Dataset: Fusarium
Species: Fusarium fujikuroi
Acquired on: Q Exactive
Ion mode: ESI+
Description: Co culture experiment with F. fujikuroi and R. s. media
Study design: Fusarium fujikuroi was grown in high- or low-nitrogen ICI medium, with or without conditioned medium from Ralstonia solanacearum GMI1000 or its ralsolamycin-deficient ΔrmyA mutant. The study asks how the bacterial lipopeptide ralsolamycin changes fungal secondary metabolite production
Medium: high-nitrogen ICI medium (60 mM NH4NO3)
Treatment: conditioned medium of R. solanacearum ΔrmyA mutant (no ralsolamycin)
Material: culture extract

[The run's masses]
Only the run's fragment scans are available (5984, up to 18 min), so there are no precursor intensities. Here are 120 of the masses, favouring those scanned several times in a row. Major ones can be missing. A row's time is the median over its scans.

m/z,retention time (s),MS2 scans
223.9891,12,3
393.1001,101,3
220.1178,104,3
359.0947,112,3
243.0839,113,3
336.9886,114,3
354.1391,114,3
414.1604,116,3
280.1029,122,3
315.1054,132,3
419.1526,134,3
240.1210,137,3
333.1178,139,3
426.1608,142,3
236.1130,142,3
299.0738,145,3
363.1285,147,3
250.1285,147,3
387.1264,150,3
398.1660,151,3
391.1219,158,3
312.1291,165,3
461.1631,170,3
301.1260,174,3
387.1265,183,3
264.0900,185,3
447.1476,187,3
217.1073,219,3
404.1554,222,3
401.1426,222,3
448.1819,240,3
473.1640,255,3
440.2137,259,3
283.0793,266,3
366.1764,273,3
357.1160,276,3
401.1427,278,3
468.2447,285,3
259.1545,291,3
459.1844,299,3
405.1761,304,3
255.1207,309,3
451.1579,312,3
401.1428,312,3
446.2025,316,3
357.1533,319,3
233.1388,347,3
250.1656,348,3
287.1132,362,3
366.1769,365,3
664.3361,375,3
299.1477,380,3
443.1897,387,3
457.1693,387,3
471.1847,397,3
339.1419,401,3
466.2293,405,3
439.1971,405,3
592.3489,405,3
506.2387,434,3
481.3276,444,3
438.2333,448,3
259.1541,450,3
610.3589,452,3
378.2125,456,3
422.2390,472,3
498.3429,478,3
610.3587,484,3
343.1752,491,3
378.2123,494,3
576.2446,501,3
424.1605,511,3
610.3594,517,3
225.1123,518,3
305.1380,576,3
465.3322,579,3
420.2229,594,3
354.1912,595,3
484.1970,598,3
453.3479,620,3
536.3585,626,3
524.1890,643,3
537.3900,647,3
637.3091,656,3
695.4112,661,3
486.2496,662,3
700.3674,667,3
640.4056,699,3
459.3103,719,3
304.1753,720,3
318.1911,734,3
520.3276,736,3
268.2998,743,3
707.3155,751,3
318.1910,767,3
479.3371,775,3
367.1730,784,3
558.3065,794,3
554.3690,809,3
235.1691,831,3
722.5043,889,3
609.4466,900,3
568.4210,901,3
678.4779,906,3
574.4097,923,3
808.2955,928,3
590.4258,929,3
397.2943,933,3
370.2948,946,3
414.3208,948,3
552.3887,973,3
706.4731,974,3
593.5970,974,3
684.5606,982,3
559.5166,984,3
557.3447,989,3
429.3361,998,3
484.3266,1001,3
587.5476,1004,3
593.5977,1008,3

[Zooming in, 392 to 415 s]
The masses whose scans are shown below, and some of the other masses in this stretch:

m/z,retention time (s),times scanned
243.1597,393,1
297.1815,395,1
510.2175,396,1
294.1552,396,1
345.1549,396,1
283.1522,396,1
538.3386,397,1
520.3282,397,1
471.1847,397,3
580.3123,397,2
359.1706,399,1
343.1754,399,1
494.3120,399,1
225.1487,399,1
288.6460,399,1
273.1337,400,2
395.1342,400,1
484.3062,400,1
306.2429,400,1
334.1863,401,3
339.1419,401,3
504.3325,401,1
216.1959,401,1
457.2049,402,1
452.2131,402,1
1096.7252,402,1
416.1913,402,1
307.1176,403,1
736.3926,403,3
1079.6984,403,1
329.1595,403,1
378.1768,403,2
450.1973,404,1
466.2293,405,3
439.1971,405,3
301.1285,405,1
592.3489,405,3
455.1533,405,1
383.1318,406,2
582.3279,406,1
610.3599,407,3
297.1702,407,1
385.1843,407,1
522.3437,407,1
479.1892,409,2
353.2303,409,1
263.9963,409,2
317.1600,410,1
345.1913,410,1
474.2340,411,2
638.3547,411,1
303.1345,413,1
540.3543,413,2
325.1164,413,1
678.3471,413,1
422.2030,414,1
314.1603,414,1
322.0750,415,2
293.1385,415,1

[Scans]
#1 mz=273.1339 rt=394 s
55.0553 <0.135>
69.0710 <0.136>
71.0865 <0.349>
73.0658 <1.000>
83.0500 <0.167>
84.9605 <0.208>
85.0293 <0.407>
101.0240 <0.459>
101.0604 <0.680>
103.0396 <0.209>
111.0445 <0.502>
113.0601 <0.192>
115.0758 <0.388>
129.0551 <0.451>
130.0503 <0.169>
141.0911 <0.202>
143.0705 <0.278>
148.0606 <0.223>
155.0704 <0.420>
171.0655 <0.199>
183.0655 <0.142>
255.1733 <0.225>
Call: Formula candidates: C13H21O6+ 0.62. If right, neutral C13H20O6, [M+H]+. Assuming C13H21O6+: fragments: 183.0655 C9H11O4+, 171.0655 C8H11O4+, 155.0704 C8H11O3+, 141.0911 C8H13O2+, 129.0551 C6H9O3+, 115.0758 C6H11O2+, 113.0601 C6H9O2+, 111.0445 C6H7O2+, 103.0396 C4H7O3+, 101.0604 C5H9O2+, 101.0240 C4H5O3+, 85.0293 C4H5O2+, 83.0500 C5H7O+, 73.0658 C4H9O+, 71.0865 C5H11+, 69.0710 C5H9+, 55.0553 C4H7+. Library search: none.

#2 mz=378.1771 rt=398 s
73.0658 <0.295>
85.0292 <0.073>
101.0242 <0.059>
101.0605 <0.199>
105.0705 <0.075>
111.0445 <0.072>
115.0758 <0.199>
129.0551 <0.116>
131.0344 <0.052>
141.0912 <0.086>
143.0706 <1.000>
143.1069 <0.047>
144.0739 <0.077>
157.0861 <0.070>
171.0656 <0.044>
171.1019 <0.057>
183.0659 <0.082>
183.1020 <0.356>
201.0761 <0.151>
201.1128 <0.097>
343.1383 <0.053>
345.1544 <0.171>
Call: Best ion formula, uncertain: C16H28NO9+. Confidence 0.64.
Annotated peaks: 73.0658 C4H9O+; 85.0292 C4H5O2+; 101.0242 C4H5O3+; 101.0605 C5H9O2+; 105.0705 C8H9+; 111.0445 C6H7O2+; 115.0758 C6H11O2+; 129.0551 C6H9O3+; 131.0344 C5H7O4+; 141.0912 C8H13O2+; 143.1069 C8H15O2+; 157.0861 C8H13O3+; 171.0656 C8H11O4+; 171.1019 C9H15O3+; 183.0659 C9H11O4+; 183.1020 C10H15O3+; 201.0761 C9H13O5+; 201.1128 C10H17O4+; 343.1383 C16H23O8+

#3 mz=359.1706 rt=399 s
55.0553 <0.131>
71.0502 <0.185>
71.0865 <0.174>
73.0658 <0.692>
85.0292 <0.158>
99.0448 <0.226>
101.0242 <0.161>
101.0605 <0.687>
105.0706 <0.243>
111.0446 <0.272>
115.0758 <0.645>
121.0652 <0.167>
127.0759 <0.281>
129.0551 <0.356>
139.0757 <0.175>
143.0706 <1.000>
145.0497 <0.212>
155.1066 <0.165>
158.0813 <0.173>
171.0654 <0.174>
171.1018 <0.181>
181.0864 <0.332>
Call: Formula candidates: C17H27O8+ 0.71; C18H23N4O4+ 0.24. If right, neutral C17H26O8, [M+H]+. Assuming C17H27O8+: peaks explained: 181.0864 C10H13O3+, 171.1018 C9H15O3+, 171.0654 C8H11O4+, 155.1066 C9H15O2+, 145.0497 C6H9O4+, 139.0757 C8H11O2+, 129.0551 C6H9O3+, 127.0759 C7H11O2+, 121.0652 C8H9O+, 115.0758 C6H11O2+, 111.0446 C6H7O2+, 105.0706 C8H9+, 101.0605 C5H9O2+, 101.0242 C4H5O3+, 99.0448 C5H7O2+, 85.0292 C4H5O2+, 73.0658 C4H9O+, 71.0865 C5H11+, 71.0502 C4H7O+, 55.0553 C4H7+. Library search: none.

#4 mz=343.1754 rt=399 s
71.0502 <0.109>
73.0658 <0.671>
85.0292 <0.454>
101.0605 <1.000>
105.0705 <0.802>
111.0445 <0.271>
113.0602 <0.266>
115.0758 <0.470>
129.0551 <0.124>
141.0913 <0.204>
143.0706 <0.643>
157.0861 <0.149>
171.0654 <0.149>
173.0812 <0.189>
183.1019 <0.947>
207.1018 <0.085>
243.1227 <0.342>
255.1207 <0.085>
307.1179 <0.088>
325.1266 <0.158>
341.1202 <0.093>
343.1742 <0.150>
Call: Formula candidates: C17H27O7+ 0.62; C18H23N4O3+ 0.09. If right, neutral C17H26O7, [M+H]+. Assuming C17H27O7+: fragment formulas: 243.1227 C12H19O5+, 207.1018 C12H15O3+, 183.1019 C10H15O3+, 173.0812 C8H13O4+, 171.0654 C8H11O4+, 157.0861 C8H13O3+, 141.0913 C8H13O2+, 129.0551 C6H9O3+, 115.0758 C6H11O2+, 113.0602 C6H9O2+, 111.0445 C6H7O2+, 105.0705 C8H9+, 101.0605 C5H9O2+, 85.0292 C4H5O2+, 73.0658 C4H9O+, 71.0502 C4H7O+. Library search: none.

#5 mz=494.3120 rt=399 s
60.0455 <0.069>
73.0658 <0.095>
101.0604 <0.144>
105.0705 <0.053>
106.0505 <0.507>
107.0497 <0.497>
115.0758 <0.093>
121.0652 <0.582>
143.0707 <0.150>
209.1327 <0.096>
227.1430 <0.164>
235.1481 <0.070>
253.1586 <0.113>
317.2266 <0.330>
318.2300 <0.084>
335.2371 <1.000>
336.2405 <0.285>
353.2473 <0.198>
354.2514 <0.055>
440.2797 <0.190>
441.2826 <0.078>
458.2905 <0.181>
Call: C27H44NO7+; most likely C27H43NO7 as [M+H]+. No structure assigned. Confidence 0.97. Likely class: Steroids and steroid derivatives.
Annotated peaks: 60.0455 C2H6NO+; 73.0658 C4H9O+; 101.0604 C5H9O2+; 105.0705 C8H9+; 106.0505 C3H8NO3+; 107.0497 C7H7O+; 115.0758 C6H11O2+; 121.0652 C8H9O+; 209.1327 C16H17+; 227.1430 C16H19O+; 235.1481 C18H19+; 253.1586 C18H21O+; 317.2266 C24H29+; 335.2371 C24H31O+; 353.2473 C24H33O2+; 440.2797 C27H38NO4+; 458.2905 C27H40NO5+

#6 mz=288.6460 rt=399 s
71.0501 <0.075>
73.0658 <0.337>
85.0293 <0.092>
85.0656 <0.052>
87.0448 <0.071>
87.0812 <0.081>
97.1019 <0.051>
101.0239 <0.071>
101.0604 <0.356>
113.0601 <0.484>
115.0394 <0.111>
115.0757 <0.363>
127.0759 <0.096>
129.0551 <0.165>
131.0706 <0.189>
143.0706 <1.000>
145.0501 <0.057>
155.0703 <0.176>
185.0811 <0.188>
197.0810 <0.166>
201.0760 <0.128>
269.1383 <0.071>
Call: Low-mass fragments fit 87.0812 C5H11O+, 87.0448 C4H7O2+, 85.0656 C5H9O+, 85.0293 C4H5O2+, 73.0658 C4H9O+, 71.0501 C4H7O+. Formula: undetermined. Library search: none.

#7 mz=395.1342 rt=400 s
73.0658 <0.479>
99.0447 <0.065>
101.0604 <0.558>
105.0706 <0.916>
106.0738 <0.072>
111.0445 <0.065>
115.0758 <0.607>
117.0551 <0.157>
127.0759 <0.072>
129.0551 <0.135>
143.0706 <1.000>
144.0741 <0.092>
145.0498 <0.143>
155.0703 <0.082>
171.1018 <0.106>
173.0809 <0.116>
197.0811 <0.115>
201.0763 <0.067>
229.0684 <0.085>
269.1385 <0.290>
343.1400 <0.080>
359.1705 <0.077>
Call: Formula candidates: C19H23O9+ 0.72. Assuming C19H23O9+: assigned product ions: 201.0763 C9H13O5+, 197.0811 C10H13O4+, 173.0809 C8H13O4+, 171.1018 C9H15O3+, 155.0703 C8H11O3+, 145.0498 C6H9O4+, 129.0551 C6H9O3+, 127.0759 C7H11O2+, 117.0551 C5H9O3+, 115.0758 C6H11O2+, 111.0445 C6H7O2+, 105.0706 C8H9+, 101.0604 C5H9O2+, 99.0447 C5H7O2+, 73.0658 C4H9O+. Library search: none.

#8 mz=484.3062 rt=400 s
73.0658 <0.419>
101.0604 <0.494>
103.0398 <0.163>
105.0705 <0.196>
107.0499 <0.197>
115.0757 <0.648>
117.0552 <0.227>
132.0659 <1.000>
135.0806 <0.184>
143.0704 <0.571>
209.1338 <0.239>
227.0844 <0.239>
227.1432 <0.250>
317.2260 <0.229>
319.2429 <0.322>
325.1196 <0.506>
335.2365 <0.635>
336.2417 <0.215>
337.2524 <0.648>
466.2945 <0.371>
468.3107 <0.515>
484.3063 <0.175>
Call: Best ion formula, uncertain: C29H42NO5+. Confidence 0.59.
Annotated peaks: 73.0658 C4H9O+; 101.0604 C5H9O2+; 103.0398 C4H7O3+; 105.0705 C8H9+; 107.0499 C7H7O+; 115.0757 C6H11O2+; 117.0552 C5H9O3+; 132.0659 C5H10NO3+; 135.0806 C9H11O+; 209.1338 C16H17+; 227.1432 C16H19O+; 317.2260 C24H29+; 319.2429 C24H31+; 335.2365 C24H31O+; 337.2524 C24H33O+; 466.2945 C29H40NO4+; 484.3063 C29H42NO5+ (precursor)

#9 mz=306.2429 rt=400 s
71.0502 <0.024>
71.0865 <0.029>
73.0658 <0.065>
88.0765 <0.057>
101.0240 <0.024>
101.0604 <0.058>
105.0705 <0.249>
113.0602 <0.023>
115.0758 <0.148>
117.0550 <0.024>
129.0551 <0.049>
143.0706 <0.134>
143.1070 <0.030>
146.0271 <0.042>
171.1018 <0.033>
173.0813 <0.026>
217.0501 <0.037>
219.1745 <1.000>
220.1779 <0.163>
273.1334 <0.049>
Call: Best ion formula, uncertain: C19H32NO2+. Confidence 0.58.
Annotated peaks: 73.0658 C4H9O+; 88.0765 C4H10NO+; 101.0604 C5H9O2+; 105.0705 C8H9+; 115.0758 C6H11O2+; 219.1745 C15H23O+

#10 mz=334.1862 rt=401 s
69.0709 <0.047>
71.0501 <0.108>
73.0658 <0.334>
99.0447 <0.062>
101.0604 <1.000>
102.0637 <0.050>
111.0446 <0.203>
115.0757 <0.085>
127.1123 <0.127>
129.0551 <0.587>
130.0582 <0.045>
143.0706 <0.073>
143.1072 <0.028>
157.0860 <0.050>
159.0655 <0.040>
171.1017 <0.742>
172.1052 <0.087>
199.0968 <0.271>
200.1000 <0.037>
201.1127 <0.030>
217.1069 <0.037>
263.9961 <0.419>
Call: Formula candidates: C15H28NO7+ 0.68. Assuming C15H28NO7+: assigned ions: 199.0968 C10H15O4+, 171.1017 C9H15O3+, 157.0860 C8H13O3+, 129.0551 C6H9O3+, 127.1123 C8H15O+, 115.0757 C6H11O2+, 111.0446 C6H7O2+, 101.0604 C5H9O2+, 99.0447 C5H7O2+, 73.0658 C4H9O+, 71.0501 C4H7O+, 69.0709 C5H9+. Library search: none.

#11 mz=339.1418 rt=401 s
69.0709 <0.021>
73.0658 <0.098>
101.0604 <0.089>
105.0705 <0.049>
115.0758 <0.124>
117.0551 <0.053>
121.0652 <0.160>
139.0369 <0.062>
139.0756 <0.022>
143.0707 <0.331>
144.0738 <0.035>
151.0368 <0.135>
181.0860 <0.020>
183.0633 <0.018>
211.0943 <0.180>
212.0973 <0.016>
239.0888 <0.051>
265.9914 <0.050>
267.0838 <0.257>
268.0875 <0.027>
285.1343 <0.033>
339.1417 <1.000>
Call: Low-mass fragments fit 117.0551 C5H9O3+, 105.0705 C8H9+, 101.0604 C5H9O2+, 73.0658 C4H9O+, 69.0709 C5H9+. Formula candidates: C15H24NaO7+ 0.16. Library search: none.

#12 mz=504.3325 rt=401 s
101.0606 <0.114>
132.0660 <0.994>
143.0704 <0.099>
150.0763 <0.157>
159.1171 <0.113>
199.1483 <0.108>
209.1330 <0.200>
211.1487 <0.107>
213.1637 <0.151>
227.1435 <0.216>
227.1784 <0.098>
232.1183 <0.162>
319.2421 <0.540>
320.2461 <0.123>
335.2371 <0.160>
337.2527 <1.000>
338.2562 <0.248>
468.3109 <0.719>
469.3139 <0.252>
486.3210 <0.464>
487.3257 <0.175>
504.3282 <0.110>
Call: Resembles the [M+H-H2O]+ spectrum of Ser-CA (CC(CCC(=O)NC(CO)C(=O)O)C1CCC2C3C(O)CC4CC(O)CCC4(C)C3CC(O)C12C, m/z 478.3163); the precursor differs by +C2H2. That gives C29H46NO6+. The link is tentative.
Annotated peaks: 132.0660 C5H10NO3+; 159.1171 C12H15+; 199.1483 C15H19+; 209.1330 C16H17+; 211.1487 C16H19+; 213.1637 C16H21+; 227.1435 C16H19O+; 337.2527 C24H33O+; 468.3109 C29H42NO4+; 486.3210 C29H44NO5+; 504.3282 C29H46NO6+ (precursor)

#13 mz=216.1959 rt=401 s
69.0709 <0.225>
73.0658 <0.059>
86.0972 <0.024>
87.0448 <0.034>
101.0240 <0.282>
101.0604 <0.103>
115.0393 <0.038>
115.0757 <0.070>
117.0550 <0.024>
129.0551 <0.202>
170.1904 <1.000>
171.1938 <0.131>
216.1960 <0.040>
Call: C12H26NO2+; most likely C12H25NO2 as [M+H]+. No structure assigned. Confidence 1.00. Likely class: Carboxylic acids and derivatives.
Annotated peaks: 69.0709 C5H9+; 73.0658 C4H9O+; 101.0604 C5H9O2+; 115.0757 C6H11O2+; 170.1904 C11H24N+; 216.1960 C12H26NO2+ (precursor)

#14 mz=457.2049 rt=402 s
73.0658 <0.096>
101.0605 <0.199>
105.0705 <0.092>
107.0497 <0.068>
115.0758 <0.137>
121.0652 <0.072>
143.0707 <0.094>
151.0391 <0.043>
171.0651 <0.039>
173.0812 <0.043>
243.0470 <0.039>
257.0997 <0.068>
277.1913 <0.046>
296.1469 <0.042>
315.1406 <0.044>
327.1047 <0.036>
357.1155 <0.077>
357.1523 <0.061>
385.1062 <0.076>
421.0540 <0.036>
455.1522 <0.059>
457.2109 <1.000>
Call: Low-mass fragments fit 105.0705 C8H9+, 101.0605 C5H9O2+, 73.0658 C4H9O+. Formula: undetermined. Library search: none.

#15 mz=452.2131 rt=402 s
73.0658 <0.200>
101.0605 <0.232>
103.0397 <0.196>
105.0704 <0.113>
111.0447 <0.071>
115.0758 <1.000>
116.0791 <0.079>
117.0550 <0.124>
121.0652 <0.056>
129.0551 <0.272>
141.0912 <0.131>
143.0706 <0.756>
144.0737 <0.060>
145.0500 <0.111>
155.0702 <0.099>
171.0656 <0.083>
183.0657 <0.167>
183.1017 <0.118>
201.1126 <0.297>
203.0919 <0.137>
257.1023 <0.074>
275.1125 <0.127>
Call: Low-mass fragments fit 117.0550 C5H9O3+, 111.0447 C6H7O2+, 105.0704 C8H9+, 103.0397 C4H7O3+, 101.0605 C5H9O2+, 73.0658 C4H9O+. Formula candidates: C19H34NO11+ 0.49. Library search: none.

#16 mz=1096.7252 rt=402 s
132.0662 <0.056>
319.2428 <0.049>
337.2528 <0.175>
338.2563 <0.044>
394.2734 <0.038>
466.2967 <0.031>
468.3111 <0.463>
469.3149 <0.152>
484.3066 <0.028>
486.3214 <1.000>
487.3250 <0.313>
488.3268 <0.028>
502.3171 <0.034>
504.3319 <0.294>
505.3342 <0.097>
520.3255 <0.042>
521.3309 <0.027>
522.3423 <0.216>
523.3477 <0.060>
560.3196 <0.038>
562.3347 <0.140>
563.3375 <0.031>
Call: C58H102N3O16+; most likely C29H49NO8 as [2M+NH4]+. No structure assigned. Another ion of the same compound would help confirm this. Confidence 0.81.
Annotated peaks: 132.0662 C5H10NO3+; 319.2428 C24H31+; 337.2528 C24H33O+

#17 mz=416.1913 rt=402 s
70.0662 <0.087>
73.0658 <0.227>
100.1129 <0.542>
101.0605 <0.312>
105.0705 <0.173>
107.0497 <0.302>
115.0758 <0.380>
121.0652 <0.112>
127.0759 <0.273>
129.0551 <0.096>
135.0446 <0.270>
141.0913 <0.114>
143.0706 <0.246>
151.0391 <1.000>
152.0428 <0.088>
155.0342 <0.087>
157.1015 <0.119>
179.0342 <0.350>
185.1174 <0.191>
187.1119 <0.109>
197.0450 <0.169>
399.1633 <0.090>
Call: Best ion formula, uncertain: C19H30NO9+. Confidence 0.56.
Annotated peaks: 73.0658 C4H9O+; 101.0605 C5H9O2+; 105.0705 C8H9+; 107.0497 C7H7O+; 115.0758 C6H11O2+; 121.0652 C8H9O+; 127.0759 C7H11O2+; 129.0551 C6H9O3+; 135.0446 C8H7O2+; 141.0913 C8H13O2+; 151.0391 C8H7O3+; 155.0342 C7H7O4+; 157.1015 C12H13+; 179.0342 C9H7O4+; 185.1174 C10H17O3+; 187.1119 C13H15O+; 197.0450 C9H9O5+

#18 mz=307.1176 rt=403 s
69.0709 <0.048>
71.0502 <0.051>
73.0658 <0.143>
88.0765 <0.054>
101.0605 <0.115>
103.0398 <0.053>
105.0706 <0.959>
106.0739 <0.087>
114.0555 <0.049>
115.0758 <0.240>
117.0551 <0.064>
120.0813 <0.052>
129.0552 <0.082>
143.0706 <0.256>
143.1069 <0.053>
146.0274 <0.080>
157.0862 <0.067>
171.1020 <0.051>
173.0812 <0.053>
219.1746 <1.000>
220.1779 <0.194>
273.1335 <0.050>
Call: Low-mass fragments fit 120.0813 C8H10N+, 117.0551 C5H9O3+, 105.0706 C8H9+, 103.0398 C4H7O3+, 101.0605 C5H9O2+, 88.0765 C4H10NO+, 73.0658 C4H9O+, 71.0502 C4H7O+. Formula: undetermined. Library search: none.

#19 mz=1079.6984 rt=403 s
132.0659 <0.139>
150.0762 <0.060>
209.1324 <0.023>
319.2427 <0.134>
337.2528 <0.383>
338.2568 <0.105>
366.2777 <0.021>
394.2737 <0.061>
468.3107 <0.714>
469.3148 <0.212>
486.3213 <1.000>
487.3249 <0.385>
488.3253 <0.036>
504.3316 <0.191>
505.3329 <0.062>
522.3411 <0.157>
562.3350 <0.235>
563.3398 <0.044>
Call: Elutes with scan 16, and together they fit one molecule, C29H49NO8, as [2M+NH4]+ there and [2M+H]+ here. So this ion is probably C58H99N2O16+.
Annotated peaks: 132.0659 C5H10NO3+; 150.0762 C5H12NO4+; 319.2427 C24H31+; 337.2528 C24H33O+; 394.2737 C26H36NO2+; 468.3107 C29H42NO4+; 486.3213 C29H44NO5+
Structure candidates for C29H49NO8 [2M+H]+, most likely first: CC(CCC(=O)NCC(=O)OCC(O)CO)C1CCC2C3C(O)CC4CC(O)CCC4(C)C3CC(O)C12C (in silico), p=0.10; not listed, p=0.90

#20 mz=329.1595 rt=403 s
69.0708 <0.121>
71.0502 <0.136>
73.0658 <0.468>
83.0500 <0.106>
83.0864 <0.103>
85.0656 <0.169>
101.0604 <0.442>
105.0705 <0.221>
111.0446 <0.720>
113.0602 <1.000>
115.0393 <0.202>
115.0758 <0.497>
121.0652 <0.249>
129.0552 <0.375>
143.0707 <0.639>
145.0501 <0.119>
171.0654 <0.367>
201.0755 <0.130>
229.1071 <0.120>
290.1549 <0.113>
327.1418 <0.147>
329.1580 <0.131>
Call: Best ion formula, uncertain: C16H25O7+. Confidence 0.82.
Annotated peaks: 69.0708 C5H9+; 71.0502 C4H7O+; 73.0658 C4H9O+; 83.0500 C5H7O+; 83.0864 C6H11+; 85.0656 C5H9O+; 101.0604 C5H9O2+; 105.0705 C8H9+; 111.0446 C6H7O2+; 113.0602 C6H9O2+; 115.0393 C5H7O3+; 115.0758 C6H11O2+; 121.0652 C8H9O+; 129.0552 C6H9O3+; 145.0501 C6H9O4+; 171.0654 C8H11O4+; 201.0755 C9H13O5+; 229.1071 C11H17O5+; 329.1580 C16H25O7+ (precursor)

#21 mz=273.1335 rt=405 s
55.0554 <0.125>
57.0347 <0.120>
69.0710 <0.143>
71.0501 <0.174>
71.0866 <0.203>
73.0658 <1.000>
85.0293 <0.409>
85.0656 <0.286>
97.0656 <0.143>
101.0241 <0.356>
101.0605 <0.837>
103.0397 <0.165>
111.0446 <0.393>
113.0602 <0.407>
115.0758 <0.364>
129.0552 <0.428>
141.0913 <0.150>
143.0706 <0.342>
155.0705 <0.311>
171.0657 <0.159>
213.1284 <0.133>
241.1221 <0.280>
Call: Neutral losses: C5H8O4 to 141.0913. Formula candidates: C13H21O6+ 0.81. If right, neutral C13H20O6, [M+H]+. Assuming C13H21O6+: assigned product ions: 171.0657 C8H11O4+, 155.0705 C8H11O3+, 141.0913 C8H13O2+, 129.0552 C6H9O3+, 115.0758 C6H11O2+, 113.0602 C6H9O2+, 111.0446 C6H7O2+, 103.0397 C4H7O3+, 101.0605 C5H9O2+, 101.0241 C4H5O3+, 97.0656 C6H9O+, 85.0656 C5H9O+, 85.0293 C4H5O2+, 73.0658 C4H9O+, 71.0866 C5H11+, 71.0501 C4H7O+, 69.0710 C5H9+, 57.0347 C3H5O+, 55.0554 C4H7+. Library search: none.

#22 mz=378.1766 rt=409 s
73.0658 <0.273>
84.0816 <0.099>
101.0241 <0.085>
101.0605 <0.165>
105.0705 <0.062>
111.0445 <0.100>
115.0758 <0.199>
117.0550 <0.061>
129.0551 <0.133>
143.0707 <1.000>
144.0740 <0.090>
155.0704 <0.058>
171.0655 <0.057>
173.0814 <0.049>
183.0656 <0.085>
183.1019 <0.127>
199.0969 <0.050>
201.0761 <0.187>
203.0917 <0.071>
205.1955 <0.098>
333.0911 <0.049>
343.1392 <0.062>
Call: Best ion formula, uncertain: C16H28NO9+. Confidence 0.64.
Annotated peaks: 73.0658 C4H9O+; 101.0241 C4H5O3+; 101.0605 C5H9O2+; 105.0705 C8H9+; 111.0445 C6H7O2+; 115.0758 C6H11O2+; 117.0550 C5H9O3+; 129.0551 C6H9O3+; 155.0704 C8H11O3+; 171.0655 C8H11O4+; 173.0814 C8H13O4+; 183.0656 C9H11O4+; 183.1019 C10H15O3+; 199.0969 C10H15O4+; 201.0761 C9H13O5+; 203.0917 C9H15O5+; 343.1392 C16H23O8+

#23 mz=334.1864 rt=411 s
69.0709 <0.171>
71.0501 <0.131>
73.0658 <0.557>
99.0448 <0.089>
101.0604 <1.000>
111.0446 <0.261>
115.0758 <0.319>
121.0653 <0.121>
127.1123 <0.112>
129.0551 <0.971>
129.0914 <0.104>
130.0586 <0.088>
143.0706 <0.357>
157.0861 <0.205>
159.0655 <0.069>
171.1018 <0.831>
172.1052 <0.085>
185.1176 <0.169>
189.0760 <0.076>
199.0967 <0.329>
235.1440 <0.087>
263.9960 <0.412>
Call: Formula candidates: C15H28NO7+ 0.65. Assuming C15H28NO7+: fragments: 199.0967 C10H15O4+, 189.0760 C8H13O5+, 185.1176 C10H17O3+, 171.1018 C9H15O3+, 159.0655 C7H11O4+, 157.0861 C8H13O3+, 129.0914 C7H13O2+, 129.0551 C6H9O3+, 127.1123 C8H15O+, 121.0653 C8H9O+, 115.0758 C6H11O2+, 111.0446 C6H7O2+, 101.0604 C5H9O2+, 99.0448 C5H7O2+, 73.0658 C4H9O+, 71.0501 C4H7O+, 69.0709 C5H9+. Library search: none.

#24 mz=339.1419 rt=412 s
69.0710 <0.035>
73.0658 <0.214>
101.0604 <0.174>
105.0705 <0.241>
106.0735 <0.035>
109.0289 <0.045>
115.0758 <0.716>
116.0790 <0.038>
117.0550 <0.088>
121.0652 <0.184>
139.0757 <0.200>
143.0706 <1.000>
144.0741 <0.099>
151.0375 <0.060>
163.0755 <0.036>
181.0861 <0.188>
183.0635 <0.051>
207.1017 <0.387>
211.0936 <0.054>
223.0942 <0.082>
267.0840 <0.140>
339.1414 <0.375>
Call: Neutral losses: C5H8O4 to 207.1017. Low-mass fragments fit 117.0550 C5H9O3+, 105.0705 C8H9+, 101.0604 C5H9O2+, 73.0658 C4H9O+. Formula candidates: C15H24NaO7+ 0.22. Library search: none.

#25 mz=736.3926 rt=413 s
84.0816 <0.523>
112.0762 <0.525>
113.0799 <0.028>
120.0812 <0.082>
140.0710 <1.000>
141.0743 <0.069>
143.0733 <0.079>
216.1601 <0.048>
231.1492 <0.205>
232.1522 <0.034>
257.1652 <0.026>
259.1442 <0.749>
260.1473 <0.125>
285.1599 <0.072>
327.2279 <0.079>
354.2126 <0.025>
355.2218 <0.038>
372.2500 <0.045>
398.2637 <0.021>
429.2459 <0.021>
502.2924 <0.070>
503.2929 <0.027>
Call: Low-mass fragments fit 120.0812 C8H10N+, 84.0816 C5H10N+. Possible markers: 84.0816 (lysine or pipecolate immonium). Formula: undetermined. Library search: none.

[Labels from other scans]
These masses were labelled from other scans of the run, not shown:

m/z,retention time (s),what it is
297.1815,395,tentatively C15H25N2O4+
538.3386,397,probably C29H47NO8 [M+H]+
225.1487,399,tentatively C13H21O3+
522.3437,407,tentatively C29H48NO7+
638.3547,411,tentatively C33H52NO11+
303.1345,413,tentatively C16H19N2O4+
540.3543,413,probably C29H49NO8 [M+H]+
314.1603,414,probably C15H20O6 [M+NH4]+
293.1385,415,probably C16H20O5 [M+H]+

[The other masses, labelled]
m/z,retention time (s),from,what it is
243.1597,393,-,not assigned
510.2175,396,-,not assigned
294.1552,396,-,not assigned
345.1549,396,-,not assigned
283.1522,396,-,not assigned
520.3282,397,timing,probably [M+H-H2O]+ of the molecule that gives 538.3386 (C29H47NO8)
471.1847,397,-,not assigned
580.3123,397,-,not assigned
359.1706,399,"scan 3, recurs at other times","not assigned (perhaps background, or a peak's tail)"
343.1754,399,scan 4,not assigned
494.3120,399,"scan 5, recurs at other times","probably C27H43NO7 [M+H]+ (perhaps background, or a peak's tail)"
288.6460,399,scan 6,not assigned
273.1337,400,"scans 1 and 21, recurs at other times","not assigned (perhaps background, or a peak's tail)"
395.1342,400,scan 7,not assigned
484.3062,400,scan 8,tentatively C29H42NO5+
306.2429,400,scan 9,tentatively C19H32NO2+
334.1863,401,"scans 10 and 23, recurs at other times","not assigned (perhaps background, or a peak's tail)"
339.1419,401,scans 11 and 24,not assigned
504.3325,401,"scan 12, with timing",probably [M+H-2H2O]+ of the molecule that gives 1096.7252 (C29H49NO8)
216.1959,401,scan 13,probably C12H25NO2 [M+H]+
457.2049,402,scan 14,not assigned
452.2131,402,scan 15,not assigned
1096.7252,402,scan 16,probably C29H49NO8 [2M+NH4]+
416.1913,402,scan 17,tentatively C19H30NO9+
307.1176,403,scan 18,not assigned
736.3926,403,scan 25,not assigned
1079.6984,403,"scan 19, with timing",probably [2M+H]+ of the molecule that gives 1096.7252 (C29H49NO8)
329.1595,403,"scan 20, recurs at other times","tentatively C16H25O7+ (perhaps background, or a peak's tail)"
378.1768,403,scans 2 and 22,tentatively C16H28NO9+
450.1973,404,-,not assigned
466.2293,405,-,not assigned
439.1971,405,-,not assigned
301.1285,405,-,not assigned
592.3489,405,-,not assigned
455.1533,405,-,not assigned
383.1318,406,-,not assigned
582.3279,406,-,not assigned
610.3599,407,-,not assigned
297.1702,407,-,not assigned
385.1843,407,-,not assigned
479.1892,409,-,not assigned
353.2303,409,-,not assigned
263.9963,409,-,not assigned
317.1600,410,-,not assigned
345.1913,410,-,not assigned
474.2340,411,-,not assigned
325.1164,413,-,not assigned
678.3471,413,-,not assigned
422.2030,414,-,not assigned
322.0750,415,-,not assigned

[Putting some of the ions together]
- At 397 s, 2 masses probably come from one molecule, C29H47NO8: 538.3386 [M+H]+ and 520.3282 [M+H-H2O]+.
- At 402 s, 3 masses probably come from one molecule, C29H49NO8: 1096.7252 [2M+NH4]+, 504.3325 [M+H-2H2O]+ and 1079.6984 [2M+H]+.